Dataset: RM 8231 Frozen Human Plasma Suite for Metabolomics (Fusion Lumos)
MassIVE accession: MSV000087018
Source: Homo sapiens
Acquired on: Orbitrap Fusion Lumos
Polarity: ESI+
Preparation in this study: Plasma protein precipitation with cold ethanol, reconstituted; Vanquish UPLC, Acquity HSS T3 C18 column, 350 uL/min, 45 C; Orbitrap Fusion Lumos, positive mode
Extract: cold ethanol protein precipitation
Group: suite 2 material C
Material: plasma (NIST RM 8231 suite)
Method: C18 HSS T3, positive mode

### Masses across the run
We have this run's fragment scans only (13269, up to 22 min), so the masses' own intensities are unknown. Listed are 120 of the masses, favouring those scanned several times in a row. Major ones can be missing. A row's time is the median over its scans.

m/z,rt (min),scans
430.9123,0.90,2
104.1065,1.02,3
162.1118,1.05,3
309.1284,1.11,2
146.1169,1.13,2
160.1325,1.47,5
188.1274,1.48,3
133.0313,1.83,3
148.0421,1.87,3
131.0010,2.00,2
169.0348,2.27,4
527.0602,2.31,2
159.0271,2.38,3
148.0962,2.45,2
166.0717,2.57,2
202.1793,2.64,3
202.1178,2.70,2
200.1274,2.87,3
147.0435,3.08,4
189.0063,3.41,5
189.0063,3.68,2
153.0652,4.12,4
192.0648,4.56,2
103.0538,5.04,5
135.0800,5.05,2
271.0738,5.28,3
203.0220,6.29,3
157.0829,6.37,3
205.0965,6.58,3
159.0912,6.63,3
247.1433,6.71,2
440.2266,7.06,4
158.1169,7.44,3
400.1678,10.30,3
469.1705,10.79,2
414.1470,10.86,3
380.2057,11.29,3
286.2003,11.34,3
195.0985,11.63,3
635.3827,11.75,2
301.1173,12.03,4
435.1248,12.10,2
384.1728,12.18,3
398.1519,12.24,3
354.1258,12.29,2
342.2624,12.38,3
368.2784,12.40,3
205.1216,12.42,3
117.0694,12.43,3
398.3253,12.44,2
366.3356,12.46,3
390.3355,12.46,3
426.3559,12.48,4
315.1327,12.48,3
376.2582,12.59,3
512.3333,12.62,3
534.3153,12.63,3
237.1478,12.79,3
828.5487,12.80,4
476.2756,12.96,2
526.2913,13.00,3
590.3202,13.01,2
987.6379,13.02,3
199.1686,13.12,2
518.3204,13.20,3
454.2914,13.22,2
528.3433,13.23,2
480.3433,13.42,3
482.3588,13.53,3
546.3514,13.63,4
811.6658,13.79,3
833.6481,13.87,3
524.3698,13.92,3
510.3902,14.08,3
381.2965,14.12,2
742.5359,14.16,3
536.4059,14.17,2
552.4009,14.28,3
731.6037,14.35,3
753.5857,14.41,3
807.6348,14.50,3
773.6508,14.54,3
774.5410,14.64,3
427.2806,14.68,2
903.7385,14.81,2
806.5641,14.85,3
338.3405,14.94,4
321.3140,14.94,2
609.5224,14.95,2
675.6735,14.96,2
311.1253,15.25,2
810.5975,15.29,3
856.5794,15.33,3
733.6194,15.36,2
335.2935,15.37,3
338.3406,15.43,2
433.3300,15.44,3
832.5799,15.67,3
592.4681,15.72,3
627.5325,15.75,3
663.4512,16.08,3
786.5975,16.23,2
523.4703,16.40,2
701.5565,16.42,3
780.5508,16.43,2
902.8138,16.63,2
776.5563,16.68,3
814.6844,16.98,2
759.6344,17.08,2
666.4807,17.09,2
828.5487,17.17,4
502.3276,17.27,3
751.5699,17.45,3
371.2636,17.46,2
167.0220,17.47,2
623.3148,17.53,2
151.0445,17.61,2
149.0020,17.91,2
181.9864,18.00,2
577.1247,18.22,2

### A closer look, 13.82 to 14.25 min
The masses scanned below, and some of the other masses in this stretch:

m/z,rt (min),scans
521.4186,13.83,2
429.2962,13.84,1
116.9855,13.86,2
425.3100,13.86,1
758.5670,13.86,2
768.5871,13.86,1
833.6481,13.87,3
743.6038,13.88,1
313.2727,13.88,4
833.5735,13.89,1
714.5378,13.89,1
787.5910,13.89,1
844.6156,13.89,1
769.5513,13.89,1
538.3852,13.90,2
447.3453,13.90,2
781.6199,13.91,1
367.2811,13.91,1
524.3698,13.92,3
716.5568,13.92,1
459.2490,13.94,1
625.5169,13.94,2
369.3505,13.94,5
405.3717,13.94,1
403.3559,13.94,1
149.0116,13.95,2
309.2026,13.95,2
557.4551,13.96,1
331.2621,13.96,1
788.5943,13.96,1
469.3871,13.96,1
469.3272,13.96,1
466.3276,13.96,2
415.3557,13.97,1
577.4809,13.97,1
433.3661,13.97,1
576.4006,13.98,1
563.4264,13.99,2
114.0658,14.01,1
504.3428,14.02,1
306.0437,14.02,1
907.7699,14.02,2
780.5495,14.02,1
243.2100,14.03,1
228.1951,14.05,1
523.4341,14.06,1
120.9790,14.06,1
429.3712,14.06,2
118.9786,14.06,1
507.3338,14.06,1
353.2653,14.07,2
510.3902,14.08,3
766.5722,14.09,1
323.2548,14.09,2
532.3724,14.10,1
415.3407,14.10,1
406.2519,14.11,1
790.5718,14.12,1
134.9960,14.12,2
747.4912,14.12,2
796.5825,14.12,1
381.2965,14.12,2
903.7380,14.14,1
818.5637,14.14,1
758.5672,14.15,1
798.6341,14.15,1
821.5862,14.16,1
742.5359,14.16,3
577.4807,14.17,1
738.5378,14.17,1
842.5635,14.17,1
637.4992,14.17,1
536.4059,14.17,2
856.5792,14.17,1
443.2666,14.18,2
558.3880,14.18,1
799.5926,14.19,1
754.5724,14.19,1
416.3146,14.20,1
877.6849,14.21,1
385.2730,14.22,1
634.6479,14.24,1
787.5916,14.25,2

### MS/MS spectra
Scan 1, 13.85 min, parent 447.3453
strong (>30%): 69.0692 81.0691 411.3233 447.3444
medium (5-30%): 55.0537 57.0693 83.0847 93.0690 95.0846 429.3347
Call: Composition C28H47O4+; not identified further.
Annotated peaks:
- 55.0537: C4H7+
- 57.0693: C4H9+
- 69.0692: C5H9+
- 81.0691: C6H9+
- 83.0847: C6H11+
- 93.0690: C7H9+
- 95.0846: C7H11+
- 411.3233: C28H43O2+
- 429.3347: C28H45O3+
- 447.3444: C28H47O4+ precursor

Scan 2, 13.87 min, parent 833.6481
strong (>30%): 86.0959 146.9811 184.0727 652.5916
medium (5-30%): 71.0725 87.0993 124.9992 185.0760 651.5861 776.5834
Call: Composition C47H91N2NaO6P+; not identified further.
Annotated peaks:
- 86.0959: C5H12N+
- 146.9811: C2H5NaO4P+

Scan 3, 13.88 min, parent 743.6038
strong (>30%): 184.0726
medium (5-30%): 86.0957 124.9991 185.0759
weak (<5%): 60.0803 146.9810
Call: [M+H]+ of SM 37:2;O2, C42H83N2O6P.
Annotated peaks:
- 86.0957: C5H12N+
- 124.9991: C2H6O4P+
- 184.0726: C5H15NO4P+

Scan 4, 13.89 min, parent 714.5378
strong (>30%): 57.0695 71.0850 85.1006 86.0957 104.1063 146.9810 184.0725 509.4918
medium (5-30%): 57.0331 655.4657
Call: Composition C38H78NNaO7P+; not identified further. This ion alone may not settle the call.
Annotated peaks:
- 57.0331: C3H5O+
- 57.0695: C4H9+
- 71.0850: C5H11+
- 85.1006: C6H13+
- 86.0957: C5H12N+
- 104.1063: C5H14NO+
- 146.9810: C2H5NaO4P+
- 509.4918: C36H63N+•

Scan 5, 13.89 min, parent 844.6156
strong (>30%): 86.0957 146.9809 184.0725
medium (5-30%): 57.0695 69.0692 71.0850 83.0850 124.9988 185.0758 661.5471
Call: Ion formula probably C48H88NNaO7P+. This ion alone may not settle the call.
Annotated peaks:
- 57.0695: C4H9+
- 69.0692: C5H9+
- 71.0850: C5H11+
- 83.0850: C6H11+
- 86.0957: C5H12N+
- 146.9809: C2H5NaO4P+

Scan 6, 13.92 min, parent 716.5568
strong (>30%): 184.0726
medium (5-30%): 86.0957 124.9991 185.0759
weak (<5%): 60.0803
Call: ether phosphatidylcholine; PC O-32:2; C40H78NO7P; [M+H]+. Sum composition; the individual chains are not resolved.
Annotated peaks:
- 86.0957: C5H12N+
- 124.9991: C2H6O4P+
- 184.0726: C5H15NO4P+

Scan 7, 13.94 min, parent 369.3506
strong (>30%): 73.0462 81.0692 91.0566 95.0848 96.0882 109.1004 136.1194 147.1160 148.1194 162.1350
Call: Ion formula probably C27H45+. Much of the strong signal is not assigned to this ion.

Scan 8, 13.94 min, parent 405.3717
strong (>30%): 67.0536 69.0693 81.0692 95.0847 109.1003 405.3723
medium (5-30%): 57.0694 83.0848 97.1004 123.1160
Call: Composition C27H49O2+; not identified further. Likely class: Fatty Acyls.
Annotated peaks:
- 57.0694: C4H9+
- 67.0536: C5H7+
- 69.0693: C5H9+
- 81.0692: C6H9+
- 83.0848: C6H11+
- 95.0847: C7H11+
- 97.1004: C7H13+
- 109.1003: C8H13+
- 123.1160: C9H15+
- 405.3723: C27H49O2+ precursor

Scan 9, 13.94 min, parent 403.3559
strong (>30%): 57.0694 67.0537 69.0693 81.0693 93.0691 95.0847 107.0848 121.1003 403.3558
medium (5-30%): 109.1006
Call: Precursor ion composition C27H47O2+; no structure assigned.
Annotated peaks:
- 57.0694: C4H9+
- 67.0537: C5H7+
- 69.0693: C5H9+
- 81.0693: C6H9+
- 93.0691: C7H9+
- 95.0847: C7H11+
- 107.0848: C8H11+
- 109.1006: C8H13+
- 121.1003: C9H13+
- 403.3558: C27H47O2+ precursor

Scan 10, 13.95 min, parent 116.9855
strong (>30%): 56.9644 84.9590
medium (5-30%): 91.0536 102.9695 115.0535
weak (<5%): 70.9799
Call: Likely inorganic or metal-containing ion.

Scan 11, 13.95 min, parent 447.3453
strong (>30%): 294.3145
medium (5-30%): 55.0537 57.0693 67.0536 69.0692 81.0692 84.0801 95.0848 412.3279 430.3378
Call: Composition C28H47O4+; not identified further. A better scan would help confirm this.

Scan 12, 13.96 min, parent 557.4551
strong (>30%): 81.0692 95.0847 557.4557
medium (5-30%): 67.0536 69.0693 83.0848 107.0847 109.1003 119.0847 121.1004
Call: Composition C36H61O4+; not identified further. Likely class: Fatty Acyls.
Annotated peaks:
- 67.0536: C5H7+
- 69.0693: C5H9+
- 81.0692: C6H9+
- 83.0848: C6H11+
- 95.0847: C7H11+
- 107.0847: C8H11+
- 109.1003: C8H13+
- 119.0847: C9H11+
- 121.1004: C9H13+
- 557.4557: C36H61O4+ precursor

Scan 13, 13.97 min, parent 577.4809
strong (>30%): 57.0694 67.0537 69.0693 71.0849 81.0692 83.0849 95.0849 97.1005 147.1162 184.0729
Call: Fragments with one fitting formula: 147.1162 C11H15+, 97.1005 C7H13+, 95.0849 C7H11+, 83.0849 C6H11+, 81.0692 C6H9+, 71.0849 C5H11+, 69.0693 C5H9+, 67.0537 C5H7+, 57.0694 C4H9+.

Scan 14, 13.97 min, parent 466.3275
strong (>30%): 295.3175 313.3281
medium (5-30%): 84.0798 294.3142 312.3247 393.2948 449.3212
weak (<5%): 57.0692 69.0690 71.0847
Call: Ion formula probably C23H49NO6P+. Much of the strong signal is not assigned to this ion.

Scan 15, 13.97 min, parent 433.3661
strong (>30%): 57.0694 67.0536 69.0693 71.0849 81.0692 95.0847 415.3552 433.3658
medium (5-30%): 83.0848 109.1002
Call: Composition C28H49O3+; not identified further.
Annotated peaks:
- 57.0694: C4H9+
- 67.0536: C5H7+
- 69.0693: C5H9+
- 71.0849: C5H11+
- 81.0692: C6H9+
- 83.0848: C6H11+
- 95.0847: C7H11+
- 109.1002: C8H13+
- 415.3552: C28H47O2+
- 433.3658: C28H49O3+ precursor

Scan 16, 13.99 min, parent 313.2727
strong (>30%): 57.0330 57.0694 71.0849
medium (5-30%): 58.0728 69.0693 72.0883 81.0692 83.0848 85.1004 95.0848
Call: A weak lead: MG 16:0, C19H38O4, [M+H-H2O]+.
Annotated peaks:
- 57.0330: C3H5O+
- 57.0694: C4H9+
- 69.0693: C5H9+
- 71.0849: C5H11+
- 81.0692: C6H9+
- 83.0848: C6H11+
- 85.1004: C6H13+
- 95.0848: C7H11+

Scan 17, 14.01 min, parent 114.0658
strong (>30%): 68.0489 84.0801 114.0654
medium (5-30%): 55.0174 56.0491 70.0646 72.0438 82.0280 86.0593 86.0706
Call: C4H8N3O+; most likely C4H7N3O as [M+H]+. No structure assigned.

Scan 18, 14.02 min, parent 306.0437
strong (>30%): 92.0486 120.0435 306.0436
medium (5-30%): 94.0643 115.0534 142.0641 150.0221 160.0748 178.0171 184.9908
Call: C16H14Cl2NO+; most likely C16H13Cl2NO as [M+H]+. No structure assigned.
Annotated peaks:
- 92.0486: C6H6N+
- 94.0643: C6H8N+
- 115.0534: C9H7+
- 120.0435: C7H6NO+
- 142.0641: C10H8N+
- 150.0221: C9H7Cl+•
- 160.0748: C10H10NO+
- 184.9908: C9H7Cl2+
- 306.0436: C16H14Cl2NO+ precursor

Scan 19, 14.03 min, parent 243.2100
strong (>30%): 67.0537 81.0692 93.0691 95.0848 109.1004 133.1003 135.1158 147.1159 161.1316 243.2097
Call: Composition C18H27+; not identified further.
Annotated peaks:
- 67.0537: C5H7+
- 81.0692: C6H9+
- 93.0691: C7H9+
- 95.0848: C7H11+
- 109.1004: C8H13+
- 133.1003: C10H13+
- 135.1158: C10H15+
- 147.1159: C11H15+
- 161.1316: C12H17+
- 243.2097: C18H27+ precursor

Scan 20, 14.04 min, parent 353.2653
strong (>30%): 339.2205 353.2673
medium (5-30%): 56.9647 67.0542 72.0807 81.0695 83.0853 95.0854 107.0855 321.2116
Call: Fragments with one fitting formula: 83.0853 C6H11+, 81.0695 C6H9+, 72.0807 C4H10N+, 67.0542 C5H7+.

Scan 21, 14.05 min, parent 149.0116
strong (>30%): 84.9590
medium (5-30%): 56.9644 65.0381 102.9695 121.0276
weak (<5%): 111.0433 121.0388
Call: Reads as calcium adduct ion (CaC3H9O4+). A better scan would help confirm this.

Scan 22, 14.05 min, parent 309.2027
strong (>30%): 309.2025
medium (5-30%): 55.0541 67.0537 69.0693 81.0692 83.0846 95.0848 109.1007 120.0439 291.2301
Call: C16H30NaO4+; most likely C16H30O4 as [M+Na]+. No structure assigned.
Annotated peaks:
- 55.0541: C4H7+
- 67.0537: C5H7+
- 69.0693: C5H9+
- 81.0692: C6H9+
- 83.0846: C6H11+
- 95.0848: C7H11+
- 109.1007: C8H13+
- 309.2025: C16H30NaO4+ precursor

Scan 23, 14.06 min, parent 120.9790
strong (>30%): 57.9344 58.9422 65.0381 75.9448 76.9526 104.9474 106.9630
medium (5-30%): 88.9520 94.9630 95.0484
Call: Likely inorganic or metal-containing ion.

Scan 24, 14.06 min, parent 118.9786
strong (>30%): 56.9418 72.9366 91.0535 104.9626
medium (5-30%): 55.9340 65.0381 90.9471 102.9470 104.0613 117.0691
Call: Reads as iron adduct ion (FeC2H7O2+).

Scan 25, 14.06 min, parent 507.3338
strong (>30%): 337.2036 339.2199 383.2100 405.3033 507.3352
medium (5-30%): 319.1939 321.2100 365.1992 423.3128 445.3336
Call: No annotation.

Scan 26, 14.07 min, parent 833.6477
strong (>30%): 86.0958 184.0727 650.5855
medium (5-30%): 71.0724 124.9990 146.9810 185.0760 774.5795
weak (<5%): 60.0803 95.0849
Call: Ion formula probably C47H91N2NaO6P+.
Annotated peaks:
- 60.0803: C3H10N+
- 86.0958: C5H12N+
- 146.9810: C2H5NaO4P+

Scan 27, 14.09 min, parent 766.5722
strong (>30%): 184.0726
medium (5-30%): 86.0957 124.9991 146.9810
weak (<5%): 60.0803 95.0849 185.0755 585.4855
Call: Composition C44H81NO7P+; not identified further. Likely class: Glycerophospholipids.
Annotated peaks:
- 86.0957: C5H12N+
- 124.9991: C2H6O4P+
- 184.0726: C5H15NO4P+

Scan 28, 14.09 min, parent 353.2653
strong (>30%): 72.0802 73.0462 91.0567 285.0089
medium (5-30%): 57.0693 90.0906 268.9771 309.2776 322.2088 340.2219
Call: Ion formula probably C19H38NaO4+. A better scan would help confirm this. Much of the strong signal is not assigned to this ion.

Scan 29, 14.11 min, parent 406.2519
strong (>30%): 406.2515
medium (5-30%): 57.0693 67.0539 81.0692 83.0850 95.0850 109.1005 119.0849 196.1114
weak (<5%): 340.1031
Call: Ion formula probably C30H32N+.
Possible structures for C30H31N [M+H]+ (probability):
- 0.14 diAMS, CC(C)(c1ccccc1)c1ccc(Nc2ccc(C(C)(C)c3ccccc3)cc2)cc1
- 0.86 other
Annotated peaks:
- 57.0693: C4H9+
- 67.0539: C5H7+
- 81.0692: C6H9+
- 83.0850: C6H11+
- 95.0850: C7H11+
- 109.1005: C8H13+
- 119.0849: C9H11+
- 196.1114: C14H14N+
- 406.2515: C30H32N+ precursor

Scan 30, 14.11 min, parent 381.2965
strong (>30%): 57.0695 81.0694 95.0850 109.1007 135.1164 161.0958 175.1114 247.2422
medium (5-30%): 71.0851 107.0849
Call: Probably MG 18:0, C21H42O4, as [M+Na]+. This ion alone may not settle the call.
Annotated peaks:
- 57.0695: C4H9+
- 71.0851: C5H11+
- 81.0694: C6H9+
- 95.0850: C7H11+
- 107.0849: C8H11+
- 109.1007: C8H13+
- 135.1164: C10H15+

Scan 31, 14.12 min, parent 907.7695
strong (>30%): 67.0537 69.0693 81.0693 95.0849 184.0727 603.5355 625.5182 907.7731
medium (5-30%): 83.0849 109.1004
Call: Fragments with one fitting formula: 109.1004 C8H13+, 95.0849 C7H11+, 83.0849 C6H11+, 81.0693 C6H9+, 69.0693 C5H9+, 67.0537 C5H7+.

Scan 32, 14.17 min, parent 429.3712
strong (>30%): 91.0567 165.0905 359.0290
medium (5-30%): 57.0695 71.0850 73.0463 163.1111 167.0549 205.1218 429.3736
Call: Ion formula probably C29H49O2+.
Possible structures (probability):
- 0.14 Cc1c(C)c2c(c(C)c1O)C=CC(C)(CCCC(C)CCCC(C)CCCC(C)C)O2 as [M+H]+
- 0.09 Cc1c(C)c2c(c(C)c1O)CCC(C)(CCCC(C)CCCC(C)CCCC(C)(C)O)O2 as [M+H-H2O]+
- 0.77 other
Annotated peaks:
- 57.0695: C4H9+
- 71.0850: C5H11+
- 163.1111: C11H15O+
- 165.0905: C10H13O2+
- 205.1218: C13H17O2+
- 429.3736: C29H49O2+ precursor

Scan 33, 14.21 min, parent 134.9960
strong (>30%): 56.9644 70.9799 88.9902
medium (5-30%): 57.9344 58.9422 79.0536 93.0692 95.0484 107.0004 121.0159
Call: Reads as calcium adduct ion (CaC2H7O4+).

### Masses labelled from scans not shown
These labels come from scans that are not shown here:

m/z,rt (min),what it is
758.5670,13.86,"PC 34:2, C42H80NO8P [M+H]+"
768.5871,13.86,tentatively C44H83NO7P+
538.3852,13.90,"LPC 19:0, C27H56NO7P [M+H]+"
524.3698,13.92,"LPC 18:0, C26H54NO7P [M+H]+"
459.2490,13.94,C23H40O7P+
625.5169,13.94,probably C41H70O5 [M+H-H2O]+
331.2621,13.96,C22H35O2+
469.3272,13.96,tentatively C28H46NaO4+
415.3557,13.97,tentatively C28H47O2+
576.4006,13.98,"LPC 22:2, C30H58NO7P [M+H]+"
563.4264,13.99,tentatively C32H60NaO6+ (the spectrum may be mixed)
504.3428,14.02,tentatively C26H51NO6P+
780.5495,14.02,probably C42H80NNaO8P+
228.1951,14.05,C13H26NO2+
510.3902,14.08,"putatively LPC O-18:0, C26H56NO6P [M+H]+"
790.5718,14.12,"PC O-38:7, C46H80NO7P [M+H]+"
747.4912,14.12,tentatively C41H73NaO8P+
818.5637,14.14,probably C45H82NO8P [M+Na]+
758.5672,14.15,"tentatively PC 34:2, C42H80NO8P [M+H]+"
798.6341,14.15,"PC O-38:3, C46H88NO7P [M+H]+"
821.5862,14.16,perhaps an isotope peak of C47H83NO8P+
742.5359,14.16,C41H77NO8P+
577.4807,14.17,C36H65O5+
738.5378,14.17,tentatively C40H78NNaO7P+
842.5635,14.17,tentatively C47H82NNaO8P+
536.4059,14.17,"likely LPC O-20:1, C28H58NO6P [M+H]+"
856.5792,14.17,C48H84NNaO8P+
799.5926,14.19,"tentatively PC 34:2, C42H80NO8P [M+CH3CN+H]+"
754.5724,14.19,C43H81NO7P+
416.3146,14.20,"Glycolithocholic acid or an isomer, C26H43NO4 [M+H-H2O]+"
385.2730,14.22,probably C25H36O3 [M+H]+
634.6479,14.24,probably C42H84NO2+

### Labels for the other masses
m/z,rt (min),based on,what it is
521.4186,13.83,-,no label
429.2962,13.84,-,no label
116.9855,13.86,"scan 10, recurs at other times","probably an inorganic or metal-containing ion (perhaps background, or a peak's tail)"
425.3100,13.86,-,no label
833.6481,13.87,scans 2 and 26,C47H91N2NaO6P+
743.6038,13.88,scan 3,"SM 37:2;O2, C42H83N2O6P [M+H]+"
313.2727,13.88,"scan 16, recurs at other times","tentatively MG 16:0, C19H38O4 [M+H-H2O]+ (perhaps background, or a peak's tail)"
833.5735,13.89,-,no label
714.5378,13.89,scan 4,probably C38H78NNaO7P+
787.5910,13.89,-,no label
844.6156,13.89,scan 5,tentatively C48H88NNaO7P+
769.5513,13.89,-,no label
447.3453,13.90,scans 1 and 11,C28H47O4+
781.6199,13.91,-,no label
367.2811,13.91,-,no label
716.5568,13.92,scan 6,"PC O-32:2, C40H78NO7P [M+H]+"
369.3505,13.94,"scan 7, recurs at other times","tentatively C27H45+ (the spectrum may be mixed) (perhaps background, or a peak's tail)"
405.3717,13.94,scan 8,C27H49O2+
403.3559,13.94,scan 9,C27H47O2+
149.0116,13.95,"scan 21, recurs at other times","probably a calcium adduct ion (perhaps background, or a peak's tail)"
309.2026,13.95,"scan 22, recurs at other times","probably C16H30O4 [M+Na]+ (perhaps background, or a peak's tail)"
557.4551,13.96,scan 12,C36H61O4+
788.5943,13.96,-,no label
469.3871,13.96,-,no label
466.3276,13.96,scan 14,tentatively C23H49NO6P+ (the spectrum may be mixed)
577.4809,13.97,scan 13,no label
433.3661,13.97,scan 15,C28H49O3+
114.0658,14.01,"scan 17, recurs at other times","probably C4H7N3O [M+H]+ (perhaps background, or a peak's tail)"
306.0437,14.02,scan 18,probably C16H13Cl2NO [M+H]+
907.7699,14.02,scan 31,no label
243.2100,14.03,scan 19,C18H27+
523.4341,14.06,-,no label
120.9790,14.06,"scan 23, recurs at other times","probably an inorganic or metal-containing ion (perhaps background, or a peak's tail)"
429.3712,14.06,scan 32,tentatively C29H49O2+
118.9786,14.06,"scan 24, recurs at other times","probably an iron adduct ion (perhaps background, or a peak's tail)"
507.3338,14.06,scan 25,no label
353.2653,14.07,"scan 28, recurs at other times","tentatively C19H38NaO4+ (the spectrum may be mixed) (perhaps background, or a peak's tail)"
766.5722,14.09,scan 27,C44H81NO7P+
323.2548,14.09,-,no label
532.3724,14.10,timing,probably [M+Na]+ of the molecule that gives 510.3902 (putatively LPC O-18:0)
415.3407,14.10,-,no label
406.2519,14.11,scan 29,tentatively C30H32N+
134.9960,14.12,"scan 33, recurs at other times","probably a calcium adduct ion (perhaps background, or a peak's tail)"
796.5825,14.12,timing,probably [M+H]+ of the molecule that gives 818.5637 (C45H82NO8P)
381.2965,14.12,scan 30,"likely MG 18:0, C21H42O4 [M+Na]+"
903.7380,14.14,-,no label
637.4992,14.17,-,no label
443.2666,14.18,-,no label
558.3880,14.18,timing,probably [M+Na]+ of the molecule that gives 536.4059 (likely LPC O-20:1)
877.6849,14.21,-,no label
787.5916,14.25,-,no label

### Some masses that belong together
- At 14.08 min, 2 masses probably come from one molecule, putatively LPC O-18:0 (C26H56NO6P): 510.3902 [M+H]+ and 532.3724 [M+Na]+.
- At 14.14 min, 2 masses probably come from one molecule, C45H82NO8P: 818.5637 [M+Na]+ and 796.5825 [M+H]+.
- At 14.17 min, 2 masses probably come from one molecule, likely LPC O-20:1 (C28H58NO6P): 536.4059 [M+H]+ and 558.3880 [M+Na]+.